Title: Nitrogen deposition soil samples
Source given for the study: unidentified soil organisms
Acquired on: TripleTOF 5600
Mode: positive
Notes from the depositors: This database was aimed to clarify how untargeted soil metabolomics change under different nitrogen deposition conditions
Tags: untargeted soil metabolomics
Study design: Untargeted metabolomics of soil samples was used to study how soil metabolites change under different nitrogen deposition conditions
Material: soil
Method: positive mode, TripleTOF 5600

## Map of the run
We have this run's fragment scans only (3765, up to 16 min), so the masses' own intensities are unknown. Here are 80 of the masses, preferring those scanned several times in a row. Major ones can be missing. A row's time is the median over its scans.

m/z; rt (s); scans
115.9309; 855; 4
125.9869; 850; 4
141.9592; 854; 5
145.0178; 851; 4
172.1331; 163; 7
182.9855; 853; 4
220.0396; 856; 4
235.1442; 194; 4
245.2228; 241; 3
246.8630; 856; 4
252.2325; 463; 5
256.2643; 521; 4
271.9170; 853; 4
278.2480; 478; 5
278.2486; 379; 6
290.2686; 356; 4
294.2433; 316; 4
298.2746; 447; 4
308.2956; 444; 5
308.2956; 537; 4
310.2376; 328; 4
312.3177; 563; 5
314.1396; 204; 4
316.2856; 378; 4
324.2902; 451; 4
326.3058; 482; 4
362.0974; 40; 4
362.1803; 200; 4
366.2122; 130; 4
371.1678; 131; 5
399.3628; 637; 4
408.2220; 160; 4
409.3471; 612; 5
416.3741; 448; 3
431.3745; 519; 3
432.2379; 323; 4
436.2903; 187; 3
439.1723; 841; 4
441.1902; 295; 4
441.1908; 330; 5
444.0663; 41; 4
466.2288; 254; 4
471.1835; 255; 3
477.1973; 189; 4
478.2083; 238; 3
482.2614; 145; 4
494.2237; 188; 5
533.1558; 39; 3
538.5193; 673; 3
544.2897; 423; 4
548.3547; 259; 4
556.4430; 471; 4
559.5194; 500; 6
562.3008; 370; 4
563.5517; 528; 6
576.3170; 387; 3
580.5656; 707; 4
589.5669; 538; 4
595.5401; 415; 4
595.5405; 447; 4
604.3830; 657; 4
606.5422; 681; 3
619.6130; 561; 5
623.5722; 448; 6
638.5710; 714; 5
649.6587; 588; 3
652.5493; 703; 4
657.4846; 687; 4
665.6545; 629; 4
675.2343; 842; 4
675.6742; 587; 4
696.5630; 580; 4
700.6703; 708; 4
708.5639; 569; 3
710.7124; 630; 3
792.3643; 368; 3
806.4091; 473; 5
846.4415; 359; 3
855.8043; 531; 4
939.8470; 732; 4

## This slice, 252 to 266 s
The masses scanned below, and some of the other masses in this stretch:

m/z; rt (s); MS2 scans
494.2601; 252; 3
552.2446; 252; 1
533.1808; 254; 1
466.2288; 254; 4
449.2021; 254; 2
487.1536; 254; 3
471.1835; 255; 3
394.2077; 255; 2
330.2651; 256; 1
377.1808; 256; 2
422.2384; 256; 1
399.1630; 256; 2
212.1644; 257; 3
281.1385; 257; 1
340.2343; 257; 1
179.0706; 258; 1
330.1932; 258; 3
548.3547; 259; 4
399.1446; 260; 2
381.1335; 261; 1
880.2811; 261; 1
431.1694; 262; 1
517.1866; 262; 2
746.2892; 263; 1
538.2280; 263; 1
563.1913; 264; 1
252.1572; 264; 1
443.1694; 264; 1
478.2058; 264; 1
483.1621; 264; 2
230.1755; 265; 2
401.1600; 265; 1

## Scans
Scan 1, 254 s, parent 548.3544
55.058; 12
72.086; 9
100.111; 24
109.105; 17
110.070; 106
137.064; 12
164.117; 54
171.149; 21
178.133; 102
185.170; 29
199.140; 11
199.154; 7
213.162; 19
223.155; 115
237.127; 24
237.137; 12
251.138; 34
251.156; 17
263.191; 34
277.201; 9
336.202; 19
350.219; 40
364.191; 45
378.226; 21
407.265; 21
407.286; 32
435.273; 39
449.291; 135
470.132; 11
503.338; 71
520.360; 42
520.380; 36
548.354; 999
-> Tentative composition C27H46N7O5+. A better scan would help confirm this.
Assigned peaks: 100.111: C6H14N+; 110.070: C5H8N3+; 164.117: C9H14N3+; 171.149: C9H19N2O+; 178.133: C10H16N3+; 213.162: C11H21N2O2+; 237.127: C17H17O+; 251.138: C13H19N2O3+; 251.156: C17H19N2+; 364.191: C18H26N3O5+; 407.265: C21H35N4O4+; 503.338: C26H43N6O4+; 520.360: C26H46N7O4+; 548.354: C27H46N7O5+ (precursor)

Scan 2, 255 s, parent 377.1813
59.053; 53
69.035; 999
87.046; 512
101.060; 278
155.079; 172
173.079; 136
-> The ion is C17H29O9+. Another ion of the same compound would help confirm this. Some main peaks are unassigned, so the spectrum may be mixed.

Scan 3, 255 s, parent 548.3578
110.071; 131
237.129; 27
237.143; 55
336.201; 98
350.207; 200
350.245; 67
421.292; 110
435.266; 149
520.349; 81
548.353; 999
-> Likely formula C27H45N7O5 ([M+H]+, ion C27H46N7O5+). A better scan would help confirm this.
Assigned peaks: 110.071: C5H8N3+; 350.207: C18H28N3O4+; 548.353: C27H46N7O5+ (precursor)

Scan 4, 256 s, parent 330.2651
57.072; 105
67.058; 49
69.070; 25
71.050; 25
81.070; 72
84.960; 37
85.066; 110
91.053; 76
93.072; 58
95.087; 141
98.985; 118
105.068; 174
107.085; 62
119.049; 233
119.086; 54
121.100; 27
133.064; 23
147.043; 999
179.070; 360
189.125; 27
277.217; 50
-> Tentative composition C18H36NO4+. A better scan would help confirm this.

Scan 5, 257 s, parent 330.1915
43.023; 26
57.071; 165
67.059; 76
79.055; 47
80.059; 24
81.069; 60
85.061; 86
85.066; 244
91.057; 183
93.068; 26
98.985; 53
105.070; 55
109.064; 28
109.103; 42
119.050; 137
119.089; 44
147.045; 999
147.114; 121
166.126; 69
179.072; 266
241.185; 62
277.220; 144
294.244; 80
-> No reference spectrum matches. No confident formula. By mass alone: 105.070 C8H9+, 85.066 C5H9O+, 57.071 C4H9+.

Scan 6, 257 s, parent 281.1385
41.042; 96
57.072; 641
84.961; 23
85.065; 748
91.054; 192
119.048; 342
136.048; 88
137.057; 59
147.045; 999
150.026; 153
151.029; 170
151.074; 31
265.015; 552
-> Likely formula C15H20O5 ([M+H]+, ion C15H21O5+).
Assigned peaks: 57.072: C4H9+; 85.065: C5H9O+; 91.054: C7H7+; 119.048: C8H7O+; 147.045: C9H7O2+

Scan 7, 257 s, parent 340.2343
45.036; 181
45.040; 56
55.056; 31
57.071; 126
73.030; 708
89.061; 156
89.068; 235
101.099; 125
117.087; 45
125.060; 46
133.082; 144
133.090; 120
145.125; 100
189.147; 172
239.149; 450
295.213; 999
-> Likely formula C15H30O7 ([M+NH4]+, ion C15H34NO7+).
Assigned peaks: 57.071: C4H9+; 73.030: C3H5O2+; 89.061: C4H9O2+; 125.060: C7H9O2+; 239.149: C10H23O6+; 295.213: C14H31O6+
Chance of each structure for C15H30O7 [M+NH4]+: CCCCOCCOCCOCCOCCOCCOC=O (in silico), p=23%; none of these, p=77%

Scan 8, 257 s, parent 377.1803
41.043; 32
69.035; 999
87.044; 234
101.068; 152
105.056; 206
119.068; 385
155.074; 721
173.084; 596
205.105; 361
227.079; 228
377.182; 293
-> The ion is C17H29O9+. Another ion of the same compound would help confirm this. Some main peaks are unassigned, so the spectrum may be mixed.

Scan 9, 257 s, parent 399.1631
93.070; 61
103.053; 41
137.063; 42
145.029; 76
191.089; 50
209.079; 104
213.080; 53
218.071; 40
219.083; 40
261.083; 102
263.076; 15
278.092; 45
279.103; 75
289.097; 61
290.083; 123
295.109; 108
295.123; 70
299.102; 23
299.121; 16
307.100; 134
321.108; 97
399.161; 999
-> Tentative composition C17H28NaO9+. A better scan would help confirm this.

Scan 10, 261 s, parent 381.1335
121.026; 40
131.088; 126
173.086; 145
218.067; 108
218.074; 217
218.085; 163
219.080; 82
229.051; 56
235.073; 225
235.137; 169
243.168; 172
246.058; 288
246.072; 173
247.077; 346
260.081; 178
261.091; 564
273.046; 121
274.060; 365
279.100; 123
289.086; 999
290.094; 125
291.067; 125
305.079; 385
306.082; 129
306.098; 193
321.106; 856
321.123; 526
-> The ion is C22H21O6+. Another ion of the same compound would help confirm this. Some main peaks are unassigned, so the spectrum may be mixed.

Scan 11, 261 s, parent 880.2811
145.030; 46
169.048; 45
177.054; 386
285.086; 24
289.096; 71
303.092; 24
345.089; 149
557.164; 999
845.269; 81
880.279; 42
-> [M+NH4]+ of C40H46O21; a weak lead is COc1cc(C=CC(=O)OCC2OC(COC(C)=O)(OC3OC(COC(C)=O)C(OC(C)=O)C(O)C3OC(C)=O)C(OC(=O)C=Cc3ccc(O)c(OC)c3)C2O)ccc1O or something close to it.
Assigned peaks: 145.030: C9H5O2+; 169.048: C8H9O4+; 177.054: C10H9O3+; 345.089: C25H13O2+; 557.164: C28H29O12+; 880.279: C40H50NO21+ (precursor)

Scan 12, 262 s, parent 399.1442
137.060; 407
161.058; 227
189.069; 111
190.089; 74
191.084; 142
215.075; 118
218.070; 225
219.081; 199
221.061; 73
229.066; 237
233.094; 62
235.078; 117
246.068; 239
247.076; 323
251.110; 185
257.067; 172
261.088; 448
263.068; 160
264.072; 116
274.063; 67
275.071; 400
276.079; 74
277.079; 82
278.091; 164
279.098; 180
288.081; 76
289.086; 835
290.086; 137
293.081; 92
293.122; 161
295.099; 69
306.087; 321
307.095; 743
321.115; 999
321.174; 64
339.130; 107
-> [M+H]+ of C22H22O7; a weak lead is COc1cc(C2Oc3c(OC)cc(C=CC=O)cc3C2COC(C)=O)ccc1O or something close to it.
Assigned peaks: 137.060: C8H9O2+; 161.058: C10H9O2+; 189.069: C15H9+; 191.084: C15H11+; 219.081: C16H11O+; 221.061: C15H9O2+; 233.094: C17H13O+; 235.078: C16H11O2+; 247.076: C17H11O2+; 257.067: C11H13O7+; 289.086: C19H13O3+; 293.081: C18H13O4+; 295.099: C18H15O4+; 307.095: C19H15O4+; 321.115: C20H17O4+
Chance of each structure for C22H22O7 [M+H]+: COc1cc(C2Oc3c(OC)cc(C=CC=O)cc3C2COC(C)=O)ccc1O, p=38%; none of these, p=62%

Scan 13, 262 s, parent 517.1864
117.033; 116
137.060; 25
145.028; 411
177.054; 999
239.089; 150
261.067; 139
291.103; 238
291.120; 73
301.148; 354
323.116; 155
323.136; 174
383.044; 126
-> Tentative composition C30H29O8+. A better scan would help confirm this.
Assigned peaks: 117.033: C8H5O+; 145.028: C9H5O2+; 177.054: C10H9O3+; 291.103: C19H15O3+; 291.120: C23H15+; 323.116: C16H19O7+

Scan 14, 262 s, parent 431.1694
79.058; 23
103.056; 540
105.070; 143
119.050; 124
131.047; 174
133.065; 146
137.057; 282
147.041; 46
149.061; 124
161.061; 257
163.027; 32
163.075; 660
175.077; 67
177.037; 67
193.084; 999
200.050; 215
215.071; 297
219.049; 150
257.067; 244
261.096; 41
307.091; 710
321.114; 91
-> Tentative composition C23H27O8+.

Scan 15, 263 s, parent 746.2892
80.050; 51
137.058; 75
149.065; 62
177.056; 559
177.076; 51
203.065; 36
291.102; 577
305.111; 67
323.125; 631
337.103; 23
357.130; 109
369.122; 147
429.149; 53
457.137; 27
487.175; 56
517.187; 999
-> Likely formula C40H40O13 ([M+NH4]+, ion C40H44NO13+).
Assigned peaks: 177.056: C10H9O3+; 177.076: C7H13O5+; 291.102: C19H15O3+; 323.125: C20H19O4+; 357.130: C27H17O+; 429.149: C30H21O3+; 487.175: C29H27O7+; 517.187: C30H29O8+
Chance of each structure for C40H40O13 [M+NH4]+: COc1cc(C=CC(=O)OCCC(O)c2cc(OC)c3c(c2)C(COC(=O)C=Cc2ccc(O)c(OC)c2)C(c2ccc(O)c(OC)c2)O3)ccc1O (in silico), p=10%; none of these, p=90%

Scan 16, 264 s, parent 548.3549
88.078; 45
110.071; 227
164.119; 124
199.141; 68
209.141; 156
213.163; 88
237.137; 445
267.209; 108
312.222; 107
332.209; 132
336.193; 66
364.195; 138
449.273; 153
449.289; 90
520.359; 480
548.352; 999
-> Likely formula C27H45N7O5 ([M+H]+, ion C27H46N7O5+). Likely class: Carboxylic acids and derivatives.
Assigned peaks: 110.071: C5H8N3+; 164.119: C9H14N3+; 209.141: C10H17N4O+; 213.163: C16H21+; 332.209: C17H26N5O2+; 336.193: C17H26N3O4+; 449.273: C23H37N4O5+; 449.289: C22H37N6O4+; 520.359: C26H46N7O4+; 548.352: C27H46N7O5+ (precursor)

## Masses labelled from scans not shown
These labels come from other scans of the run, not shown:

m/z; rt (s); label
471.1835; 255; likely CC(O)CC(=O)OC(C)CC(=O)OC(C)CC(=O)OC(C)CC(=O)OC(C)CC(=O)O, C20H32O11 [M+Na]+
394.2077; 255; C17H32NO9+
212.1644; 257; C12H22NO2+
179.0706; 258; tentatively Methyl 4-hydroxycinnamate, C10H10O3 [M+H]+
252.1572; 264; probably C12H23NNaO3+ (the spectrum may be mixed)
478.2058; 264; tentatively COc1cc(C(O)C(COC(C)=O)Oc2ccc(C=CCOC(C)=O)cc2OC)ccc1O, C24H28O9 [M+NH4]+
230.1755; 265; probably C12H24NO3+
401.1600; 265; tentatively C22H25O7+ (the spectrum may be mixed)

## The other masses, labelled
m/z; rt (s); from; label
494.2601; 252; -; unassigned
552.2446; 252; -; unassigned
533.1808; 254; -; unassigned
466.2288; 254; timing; probably [M+NH4]+ of the molecule that gives 471.1835 (C20H32O11)
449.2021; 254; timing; probably [M+H]+ of the molecule that gives 471.1835 (C20H32O11)
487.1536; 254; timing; probably [M+K]+ of the molecule that gives 471.1835 (C20H32O11)
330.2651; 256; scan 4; tentatively C18H36NO4+
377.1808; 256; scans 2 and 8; probably C17H29O9+ (the spectrum may be mixed)
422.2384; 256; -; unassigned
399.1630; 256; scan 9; tentatively C17H28NaO9+
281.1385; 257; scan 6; probably C15H20O5 [M+H]+
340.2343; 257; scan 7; probably C15H30O7 [M+NH4]+
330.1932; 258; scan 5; unassigned
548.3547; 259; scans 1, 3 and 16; probably C27H45N7O5 [M+H]+
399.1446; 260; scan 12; tentatively COc1cc(C2Oc3c(OC)cc(C=CC=O)cc3C2COC(C)=O)ccc1O or an isomer, C22H22O7 [M+H]+
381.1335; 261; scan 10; probably C22H21O6+ (the spectrum may be mixed)
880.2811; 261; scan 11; tentatively COc1cc(C=CC(=O)OCC2OC(COC(C)=O)(OC3OC(COC(C)=O)C(OC(C)=O)C(O)C3OC(C)=O)C(OC(=O)C=Cc3ccc(O)c(OC)c3)C2O)ccc1O or an isomer, C40H46O21 [M+NH4]+
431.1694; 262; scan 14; tentatively C23H27O8+
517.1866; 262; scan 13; tentatively C30H29O8+
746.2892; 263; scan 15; probably C40H40O13 [M+NH4]+
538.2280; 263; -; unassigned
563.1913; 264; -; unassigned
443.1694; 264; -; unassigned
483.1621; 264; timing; probably [M+Na]+ of the molecule that gives 478.2058 (C24H28O9)

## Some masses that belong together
- At 255 s, 4 masses probably come from one molecule, likely CC(O)CC(=O)OC(C)CC(=O)OC(C)CC(=O)OC(C)CC(=O)OC(C)CC(=O)O (C20H32O11): 471.1835 [M+Na]+, 449.2021 [M+H]+, 466.2288 [M+NH4]+ and 487.1536 [M+K]+.
- At 264 s, 2 masses probably come from one molecule, tentatively COc1cc(C(O)C(COC(C)=O)Oc2ccc(C=CCOC(C)=O)cc2OC)ccc1O (C24H28O9): 478.2058 [M+NH4]+ and 483.1621 [M+Na]+.